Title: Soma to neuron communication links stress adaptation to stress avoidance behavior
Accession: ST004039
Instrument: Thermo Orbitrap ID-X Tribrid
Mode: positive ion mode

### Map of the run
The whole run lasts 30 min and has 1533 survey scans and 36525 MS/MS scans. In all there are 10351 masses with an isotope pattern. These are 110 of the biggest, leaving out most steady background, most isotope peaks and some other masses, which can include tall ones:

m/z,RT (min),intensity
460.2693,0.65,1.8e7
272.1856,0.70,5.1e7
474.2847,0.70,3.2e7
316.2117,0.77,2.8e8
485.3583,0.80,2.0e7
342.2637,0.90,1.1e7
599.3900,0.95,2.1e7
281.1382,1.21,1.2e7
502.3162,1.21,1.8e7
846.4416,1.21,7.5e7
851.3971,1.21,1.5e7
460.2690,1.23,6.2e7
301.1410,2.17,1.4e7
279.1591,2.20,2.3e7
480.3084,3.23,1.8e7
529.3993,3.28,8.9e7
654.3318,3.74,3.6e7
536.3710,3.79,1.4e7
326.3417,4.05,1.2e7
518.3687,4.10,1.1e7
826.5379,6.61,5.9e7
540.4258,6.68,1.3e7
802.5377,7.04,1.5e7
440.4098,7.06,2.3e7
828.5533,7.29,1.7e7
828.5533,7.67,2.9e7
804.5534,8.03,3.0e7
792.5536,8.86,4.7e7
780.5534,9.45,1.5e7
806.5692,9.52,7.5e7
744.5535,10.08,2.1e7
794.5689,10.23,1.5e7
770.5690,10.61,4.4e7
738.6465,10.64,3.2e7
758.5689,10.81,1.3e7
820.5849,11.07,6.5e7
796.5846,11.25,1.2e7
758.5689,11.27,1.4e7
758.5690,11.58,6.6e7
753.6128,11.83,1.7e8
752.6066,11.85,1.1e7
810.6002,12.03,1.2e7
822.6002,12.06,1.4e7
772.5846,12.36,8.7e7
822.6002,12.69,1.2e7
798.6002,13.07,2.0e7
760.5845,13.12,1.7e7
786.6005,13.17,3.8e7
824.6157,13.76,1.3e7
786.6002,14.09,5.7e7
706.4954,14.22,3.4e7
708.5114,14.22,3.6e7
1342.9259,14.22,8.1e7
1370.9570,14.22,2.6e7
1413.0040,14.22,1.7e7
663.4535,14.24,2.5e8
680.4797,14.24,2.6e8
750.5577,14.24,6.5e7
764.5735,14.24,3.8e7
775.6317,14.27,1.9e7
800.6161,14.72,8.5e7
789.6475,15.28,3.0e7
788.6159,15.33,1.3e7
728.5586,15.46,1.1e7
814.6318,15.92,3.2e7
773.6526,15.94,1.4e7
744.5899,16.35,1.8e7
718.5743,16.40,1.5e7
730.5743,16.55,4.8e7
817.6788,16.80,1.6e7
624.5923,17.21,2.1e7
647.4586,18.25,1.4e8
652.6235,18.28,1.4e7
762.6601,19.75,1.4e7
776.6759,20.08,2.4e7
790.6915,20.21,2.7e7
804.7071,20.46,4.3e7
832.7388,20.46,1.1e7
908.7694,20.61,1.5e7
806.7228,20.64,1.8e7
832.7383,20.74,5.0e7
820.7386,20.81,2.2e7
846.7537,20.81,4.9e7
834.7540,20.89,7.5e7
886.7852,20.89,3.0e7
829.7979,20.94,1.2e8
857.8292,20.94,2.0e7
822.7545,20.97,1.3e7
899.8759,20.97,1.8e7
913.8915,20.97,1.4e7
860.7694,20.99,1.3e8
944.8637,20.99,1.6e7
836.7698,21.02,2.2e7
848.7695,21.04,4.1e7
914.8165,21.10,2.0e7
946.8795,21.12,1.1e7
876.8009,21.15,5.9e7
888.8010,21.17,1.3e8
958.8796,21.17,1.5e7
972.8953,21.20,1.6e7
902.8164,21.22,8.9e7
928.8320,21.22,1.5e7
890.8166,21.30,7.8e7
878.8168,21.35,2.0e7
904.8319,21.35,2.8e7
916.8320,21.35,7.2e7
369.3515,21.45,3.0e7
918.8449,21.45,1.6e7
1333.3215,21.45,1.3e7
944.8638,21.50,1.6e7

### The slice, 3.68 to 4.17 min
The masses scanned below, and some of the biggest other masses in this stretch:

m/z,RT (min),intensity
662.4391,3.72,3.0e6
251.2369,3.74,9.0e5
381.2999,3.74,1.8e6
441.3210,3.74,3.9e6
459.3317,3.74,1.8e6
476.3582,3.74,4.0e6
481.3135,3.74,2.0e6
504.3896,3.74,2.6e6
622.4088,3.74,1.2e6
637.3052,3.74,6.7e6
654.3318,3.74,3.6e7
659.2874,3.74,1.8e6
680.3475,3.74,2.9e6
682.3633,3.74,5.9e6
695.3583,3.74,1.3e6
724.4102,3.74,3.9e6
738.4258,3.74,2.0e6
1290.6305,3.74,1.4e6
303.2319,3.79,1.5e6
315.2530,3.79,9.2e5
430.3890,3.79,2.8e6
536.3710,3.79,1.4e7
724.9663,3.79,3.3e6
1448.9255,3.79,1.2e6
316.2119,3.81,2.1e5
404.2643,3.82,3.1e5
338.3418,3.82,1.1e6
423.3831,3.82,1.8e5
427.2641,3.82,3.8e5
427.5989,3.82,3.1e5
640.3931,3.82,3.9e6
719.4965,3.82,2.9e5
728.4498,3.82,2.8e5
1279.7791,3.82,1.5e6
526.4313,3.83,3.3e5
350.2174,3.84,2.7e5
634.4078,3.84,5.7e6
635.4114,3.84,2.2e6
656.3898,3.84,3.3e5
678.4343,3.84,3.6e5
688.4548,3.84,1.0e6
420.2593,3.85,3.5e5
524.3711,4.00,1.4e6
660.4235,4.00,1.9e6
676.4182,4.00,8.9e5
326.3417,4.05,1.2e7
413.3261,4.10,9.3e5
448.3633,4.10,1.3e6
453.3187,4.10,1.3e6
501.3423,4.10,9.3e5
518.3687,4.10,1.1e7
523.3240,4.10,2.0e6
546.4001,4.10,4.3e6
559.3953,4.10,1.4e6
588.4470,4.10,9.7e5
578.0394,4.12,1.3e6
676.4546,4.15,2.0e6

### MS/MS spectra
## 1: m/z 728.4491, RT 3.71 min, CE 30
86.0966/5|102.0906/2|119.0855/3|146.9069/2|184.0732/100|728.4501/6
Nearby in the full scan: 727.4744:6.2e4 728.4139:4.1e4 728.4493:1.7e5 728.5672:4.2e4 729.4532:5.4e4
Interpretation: Ion C38H67NO10P+, likely [M+H]+ of C38H66NO10P; structure open.
Peak formulas, by exact mass: 86.0966 C5H12N+ | 184.0732 C5H15NO4P+ | 728.4501 C38H67NO10P+ precursor

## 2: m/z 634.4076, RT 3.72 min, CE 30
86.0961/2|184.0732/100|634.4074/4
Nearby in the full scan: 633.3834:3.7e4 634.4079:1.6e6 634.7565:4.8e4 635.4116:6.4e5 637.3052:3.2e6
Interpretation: Tentatively the lipid PC 24:2;O (C32H60NO9P, [M+H]+).
Peak formulas, by exact mass: 184.0732 C5H15NO4P+ | 634.4074 C32H61NO9P+ precursor

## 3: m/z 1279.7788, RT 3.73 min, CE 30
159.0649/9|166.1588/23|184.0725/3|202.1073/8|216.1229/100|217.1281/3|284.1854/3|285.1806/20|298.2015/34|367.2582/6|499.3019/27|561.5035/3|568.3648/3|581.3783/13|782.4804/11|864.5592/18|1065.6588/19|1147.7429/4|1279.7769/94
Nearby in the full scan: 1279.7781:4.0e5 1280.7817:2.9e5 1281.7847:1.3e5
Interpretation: Small ions: 166.1588 C11H20N+, 159.0649 C7H11O4+. No formula scored well. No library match.

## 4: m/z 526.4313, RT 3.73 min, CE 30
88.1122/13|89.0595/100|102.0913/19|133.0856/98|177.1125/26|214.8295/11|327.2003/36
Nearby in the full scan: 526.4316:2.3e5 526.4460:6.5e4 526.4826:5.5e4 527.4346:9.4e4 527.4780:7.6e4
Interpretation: Ion C27H60NO8+, likely [M+NH4]+ of C27H56O8; structure open.
Structure candidates for C27H56O8 [M+NH4]+, most likely first: 0.19 CCCCCCCCCCCCCOCCOCCOCCOCCOCCOCCOCCO | 0.10 CCCCCCCCCCCC(C)OCCOCCOCCOCCOCCOCCOCCO (in silico) | 0.71 not listed
Peak formulas, by exact mass: 327.2003 C14H31O8+

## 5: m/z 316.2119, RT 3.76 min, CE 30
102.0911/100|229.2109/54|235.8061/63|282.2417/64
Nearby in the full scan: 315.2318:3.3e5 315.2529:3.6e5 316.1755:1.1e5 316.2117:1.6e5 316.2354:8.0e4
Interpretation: Ion formula probably C16H30NO5+. The spectrum may be mixed.

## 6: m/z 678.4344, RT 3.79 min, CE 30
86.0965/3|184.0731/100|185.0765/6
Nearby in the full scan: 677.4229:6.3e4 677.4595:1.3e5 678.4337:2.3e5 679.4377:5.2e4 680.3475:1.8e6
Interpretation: Tentatively the lipid PC 26:2;O2 (C34H64NO10P, [M+H]+).
Peak formulas, by exact mass: 184.0731 C5H15NO4P+

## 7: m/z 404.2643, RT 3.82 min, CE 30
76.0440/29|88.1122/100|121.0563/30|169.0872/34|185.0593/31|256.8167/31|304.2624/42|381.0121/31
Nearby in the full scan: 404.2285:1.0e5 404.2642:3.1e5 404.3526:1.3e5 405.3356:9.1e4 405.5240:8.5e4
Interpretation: Ion formula probably C20H38NO7+. This scan alone may not settle the call. The spectrum may be mixed.

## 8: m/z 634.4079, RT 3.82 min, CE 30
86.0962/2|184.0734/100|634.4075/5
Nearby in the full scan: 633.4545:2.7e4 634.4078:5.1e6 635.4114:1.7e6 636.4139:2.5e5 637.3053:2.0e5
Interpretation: Tentatively the lipid PC 24:2;O (C32H60NO9P, [M+H]+).
Peak formulas, by exact mass: 184.0734 C5H15NO4P+ | 634.4075 C32H61NO9P+ precursor

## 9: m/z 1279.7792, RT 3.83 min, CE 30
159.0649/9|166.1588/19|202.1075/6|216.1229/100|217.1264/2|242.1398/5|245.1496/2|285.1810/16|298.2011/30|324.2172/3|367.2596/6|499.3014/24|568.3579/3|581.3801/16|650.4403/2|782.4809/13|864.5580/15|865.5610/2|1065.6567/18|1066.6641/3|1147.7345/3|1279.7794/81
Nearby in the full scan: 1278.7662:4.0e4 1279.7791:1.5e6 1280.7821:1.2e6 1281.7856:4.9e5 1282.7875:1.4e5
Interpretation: Small ions: 166.1588 C11H20N+, 159.0649 C7H11O4+. No formula scored well. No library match.

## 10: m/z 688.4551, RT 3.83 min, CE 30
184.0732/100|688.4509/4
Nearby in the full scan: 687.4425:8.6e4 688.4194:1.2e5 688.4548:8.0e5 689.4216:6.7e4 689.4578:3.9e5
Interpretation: Ion formula probably C36H67NO9P+.
Peak formulas, by exact mass: 184.0732 C5H15NO4P+ | 688.4509 C36H67NO9P+ precursor

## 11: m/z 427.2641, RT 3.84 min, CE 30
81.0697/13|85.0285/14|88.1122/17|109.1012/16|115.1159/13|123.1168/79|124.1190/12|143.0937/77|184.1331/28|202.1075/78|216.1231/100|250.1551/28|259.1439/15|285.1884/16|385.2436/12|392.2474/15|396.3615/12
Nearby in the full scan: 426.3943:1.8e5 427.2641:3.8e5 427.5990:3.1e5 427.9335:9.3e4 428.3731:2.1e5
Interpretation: Small ions: 123.1168 C9H15+, 109.1012 C8H13+, 88.1122 C5H14N+, 85.0285 C4H5O2+, 81.0697 C6H9+. No formula scored well. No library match. The spectrum may be mixed.

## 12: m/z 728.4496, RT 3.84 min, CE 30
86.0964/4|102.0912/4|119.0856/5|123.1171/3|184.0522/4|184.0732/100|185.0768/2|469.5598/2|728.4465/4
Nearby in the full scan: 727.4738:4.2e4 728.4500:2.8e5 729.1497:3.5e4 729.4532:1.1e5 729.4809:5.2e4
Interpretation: Ion C38H67NO10P+, likely [M+H]+ of C38H66NO10P; structure open.
Peak formulas, by exact mass: 86.0964 C5H12N+ | 119.0856 C9H11+ | 184.0732 C5H15NO4P+ | 728.4465 C38H67NO10P+ precursor

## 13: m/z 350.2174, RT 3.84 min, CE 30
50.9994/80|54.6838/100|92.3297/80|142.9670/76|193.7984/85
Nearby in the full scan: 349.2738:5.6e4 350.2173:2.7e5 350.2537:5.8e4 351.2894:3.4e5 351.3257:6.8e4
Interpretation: Ion formula probably C16H32NO7+. This scan alone may not settle the call. Some main peaks are unassigned, so the spectrum may be mixed.

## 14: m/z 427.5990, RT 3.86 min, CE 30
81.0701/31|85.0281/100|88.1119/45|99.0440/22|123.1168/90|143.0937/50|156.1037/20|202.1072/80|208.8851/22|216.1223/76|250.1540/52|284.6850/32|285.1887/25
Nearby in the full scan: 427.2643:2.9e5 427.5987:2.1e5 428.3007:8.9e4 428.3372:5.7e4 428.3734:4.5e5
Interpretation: Small ions: 123.1168 C9H15+, 99.0440 C5H7O2+, 88.1119 C5H14N+, 85.0281 C4H5O2+, 81.0701 C6H9+. No formula scored well. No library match. The spectrum may be mixed.

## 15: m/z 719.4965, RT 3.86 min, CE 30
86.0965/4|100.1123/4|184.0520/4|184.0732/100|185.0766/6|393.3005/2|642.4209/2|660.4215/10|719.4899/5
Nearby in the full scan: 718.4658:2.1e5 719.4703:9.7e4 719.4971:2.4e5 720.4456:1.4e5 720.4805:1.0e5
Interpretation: Mass differences fit C3H9N to 660.4215. Candidate ion formulas, none certain: C37H72N2O9P+, score 0.52. If C37H72N2O9P+: assigned product ions: 660.4215 C34H63NO9P+, 184.0732 C5H15NO4P+, 86.0965 C5H12N+. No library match.

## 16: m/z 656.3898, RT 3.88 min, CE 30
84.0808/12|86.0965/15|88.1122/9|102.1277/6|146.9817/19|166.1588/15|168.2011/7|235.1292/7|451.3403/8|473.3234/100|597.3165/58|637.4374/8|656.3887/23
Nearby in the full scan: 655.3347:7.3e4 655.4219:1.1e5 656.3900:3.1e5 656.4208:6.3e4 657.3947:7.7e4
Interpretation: Elutes with scan 2, and the two masses fit one molecule, C32H60NO9P, as [M+H]+ there and [M+Na]+ here. Tentatively the lipid PC 24:2;O (C32H60NO9P, [M+Na]+).
Peak formulas, by exact mass: 84.0808 C5H10N+ | 86.0965 C5H12N+ | 88.1122 C5H14N+ | 102.1277 C6H16N+ | 146.9817 C2H5NaO4P+ | 166.1588 C11H20N+ | 235.1292 C12H20NaO3+ | 451.3403 C27H47O5+ | 597.3165 C29H51NaO9P+ | 656.3887 C32H60NNaO9P+ precursor

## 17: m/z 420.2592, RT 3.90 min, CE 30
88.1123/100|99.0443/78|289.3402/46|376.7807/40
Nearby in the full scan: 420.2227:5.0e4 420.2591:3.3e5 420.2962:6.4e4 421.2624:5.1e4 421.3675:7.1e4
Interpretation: Ion formula probably C20H38NO8+. This scan alone may not settle the call.
Peak formulas, by exact mass: 88.1123 C5H14N+ | 99.0443 C5H7O2+

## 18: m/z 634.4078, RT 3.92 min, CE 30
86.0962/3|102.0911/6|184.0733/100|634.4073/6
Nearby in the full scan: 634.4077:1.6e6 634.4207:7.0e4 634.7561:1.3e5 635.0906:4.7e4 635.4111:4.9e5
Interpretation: Ion C32H61NO9P+, likely [M+H]+ of C32H60NO9P; structure open.
Peak formulas, by exact mass: 102.0911 C5H12NO+ | 184.0733 C5H15NO4P+ | 634.4073 C32H61NO9P+ precursor

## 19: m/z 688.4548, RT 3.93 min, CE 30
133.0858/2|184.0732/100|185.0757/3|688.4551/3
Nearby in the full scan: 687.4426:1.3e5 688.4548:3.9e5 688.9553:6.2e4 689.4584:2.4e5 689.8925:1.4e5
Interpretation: Ion formula probably C36H67NO9P+. Class: Glycerophospholipids.
Peak formulas, by exact mass: 184.0732 C5H15NO4P+ | 688.4551 C36H67NO9P+ precursor

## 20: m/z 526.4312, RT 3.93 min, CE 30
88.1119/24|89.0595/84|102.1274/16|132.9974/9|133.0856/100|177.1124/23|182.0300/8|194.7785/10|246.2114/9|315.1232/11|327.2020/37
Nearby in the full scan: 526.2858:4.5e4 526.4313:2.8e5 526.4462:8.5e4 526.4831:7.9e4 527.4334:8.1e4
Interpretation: Ion formula C27H60NO8+; adduct and structure open.

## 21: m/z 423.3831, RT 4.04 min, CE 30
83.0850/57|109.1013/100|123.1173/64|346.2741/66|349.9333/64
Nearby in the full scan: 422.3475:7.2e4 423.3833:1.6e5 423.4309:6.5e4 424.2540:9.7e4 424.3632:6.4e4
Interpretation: Ion formula C27H51O3+; adduct and structure open.
Peak formulas, by exact mass: 83.0850 C6H11+ | 109.1013 C8H13+ | 123.1173 C9H15+

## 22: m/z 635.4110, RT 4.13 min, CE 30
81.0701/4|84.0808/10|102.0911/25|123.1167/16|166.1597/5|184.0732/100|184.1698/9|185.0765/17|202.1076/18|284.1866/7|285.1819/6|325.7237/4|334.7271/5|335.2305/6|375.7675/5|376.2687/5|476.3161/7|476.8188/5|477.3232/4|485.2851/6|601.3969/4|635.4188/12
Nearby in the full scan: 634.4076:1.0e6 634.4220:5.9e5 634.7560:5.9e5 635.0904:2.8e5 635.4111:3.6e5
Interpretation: Small ions: 123.1167 C9H15+, 102.0911 C5H12NO+, 84.0808 C5H10N+. No formula scored well. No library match. The spectrum may be mixed.

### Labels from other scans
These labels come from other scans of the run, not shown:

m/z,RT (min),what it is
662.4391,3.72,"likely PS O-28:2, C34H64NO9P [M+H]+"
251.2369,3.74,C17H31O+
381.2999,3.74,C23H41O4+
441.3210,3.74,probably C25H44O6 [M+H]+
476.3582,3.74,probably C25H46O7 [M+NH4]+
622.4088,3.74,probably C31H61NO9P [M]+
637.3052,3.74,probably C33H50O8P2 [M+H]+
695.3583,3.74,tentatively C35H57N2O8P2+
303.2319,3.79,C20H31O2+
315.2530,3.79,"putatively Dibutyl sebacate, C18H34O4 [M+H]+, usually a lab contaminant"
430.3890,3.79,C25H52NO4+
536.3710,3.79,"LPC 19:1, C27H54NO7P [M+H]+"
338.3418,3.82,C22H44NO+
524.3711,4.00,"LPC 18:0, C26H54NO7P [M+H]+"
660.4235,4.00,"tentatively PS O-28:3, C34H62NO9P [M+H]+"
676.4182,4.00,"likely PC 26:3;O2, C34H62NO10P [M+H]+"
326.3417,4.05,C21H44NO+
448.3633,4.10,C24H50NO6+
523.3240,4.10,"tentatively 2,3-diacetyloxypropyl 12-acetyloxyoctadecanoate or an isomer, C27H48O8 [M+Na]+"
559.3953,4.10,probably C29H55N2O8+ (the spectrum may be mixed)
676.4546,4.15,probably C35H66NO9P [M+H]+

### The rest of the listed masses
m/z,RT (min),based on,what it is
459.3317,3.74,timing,probably [M+H]+ of the molecule that gives 476.3582 (C25H46O7)
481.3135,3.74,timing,probably [M+Na]+ of the molecule that gives 476.3582 (C25H46O7)
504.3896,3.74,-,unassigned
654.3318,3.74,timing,probably [M+NH4]+ of the molecule that gives 637.3052 (C33H50O8P2)
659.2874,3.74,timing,probably [M+Na]+ of the molecule that gives 637.3052 (C33H50O8P2)
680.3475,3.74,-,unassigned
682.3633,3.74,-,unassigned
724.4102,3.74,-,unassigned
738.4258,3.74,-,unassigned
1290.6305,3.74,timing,probably [2M+NH4]+ of the molecule that gives 637.3052 (C33H50O8P2)
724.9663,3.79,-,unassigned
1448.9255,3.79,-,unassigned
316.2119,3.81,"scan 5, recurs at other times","tentatively C16H30NO5+ (the spectrum may be mixed) (perhaps background, or a peak's tail)"
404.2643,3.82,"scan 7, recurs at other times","tentatively C20H38NO7+ (the spectrum may be mixed) (perhaps background, or a peak's tail)"
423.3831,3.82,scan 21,C27H51O3+
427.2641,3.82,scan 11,unassigned
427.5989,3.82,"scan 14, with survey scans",probably an isotope peak of 427.2641
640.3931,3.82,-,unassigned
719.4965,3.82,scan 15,unassigned
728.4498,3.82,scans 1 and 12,probably C38H66NO10P [M+H]+
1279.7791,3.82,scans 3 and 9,unassigned
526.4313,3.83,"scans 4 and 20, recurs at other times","probably C27H56O8 [M+NH4]+ (perhaps background, or a peak's tail)"
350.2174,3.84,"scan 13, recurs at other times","tentatively C16H32NO7+ (the spectrum may be mixed) (perhaps background, or a peak's tail)"
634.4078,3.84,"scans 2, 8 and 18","tentatively PC 24:2;O, C32H60NO9P [M+H]+"
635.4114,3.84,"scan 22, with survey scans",probably an isotope peak of 634.4078
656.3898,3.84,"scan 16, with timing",probably [M+Na]+ of the molecule that gives 634.4078 (tentatively PC 24:2;O)
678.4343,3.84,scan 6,"tentatively PC 26:2;O2, C34H64NO10P [M+H]+"
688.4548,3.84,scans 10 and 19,tentatively C36H67NO9P+
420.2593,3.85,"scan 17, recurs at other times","tentatively C20H38NO8+ (perhaps background, or a peak's tail)"
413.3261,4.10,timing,probably [M+H-H2O]+ of the molecule that gives 448.3633 (C24H46O6)
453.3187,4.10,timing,probably [M+Na]+ of the molecule that gives 448.3633 (C24H46O6)
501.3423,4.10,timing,probably [M+H]+ of the molecule that gives 523.3240 (C27H48O8)
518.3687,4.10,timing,probably [M+NH4]+ of the molecule that gives 523.3240 (C27H48O8)
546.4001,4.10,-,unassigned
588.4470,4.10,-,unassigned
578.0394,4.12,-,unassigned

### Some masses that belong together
- At 3.74 min, 4 masses probably come from one molecule, C33H50O8P2: 637.3052 [M+H]+, 659.2874 [M+Na]+, 654.3318 [M+NH4]+ and 1290.6305 [2M+NH4]+.
- At 3.74 min, 3 masses probably come from one molecule, C25H46O7: 476.3582 [M+NH4]+, 459.3317 [M+H]+ and 481.3135 [M+Na]+.
- At 3.84 min, 2 masses probably come from one molecule, tentatively PC 24:2;O (C32H60NO9P): 634.4078 [M+H]+ and 656.3898 [M+Na]+.
- At 4.10 min, 3 masses probably come from one molecule, tentatively 2,3-diacetyloxypropyl 12-acetyloxyoctadecanoate or an isomer (C27H48O8): 523.3240 [M+Na]+, 501.3423 [M+H]+ and 518.3687 [M+NH4]+.
- At 4.10 min, 3 masses probably come from one molecule, C24H46O6: 448.3633 [M+NH4]+, 453.3187 [M+Na]+ and 413.3261 [M+H-H2O]+.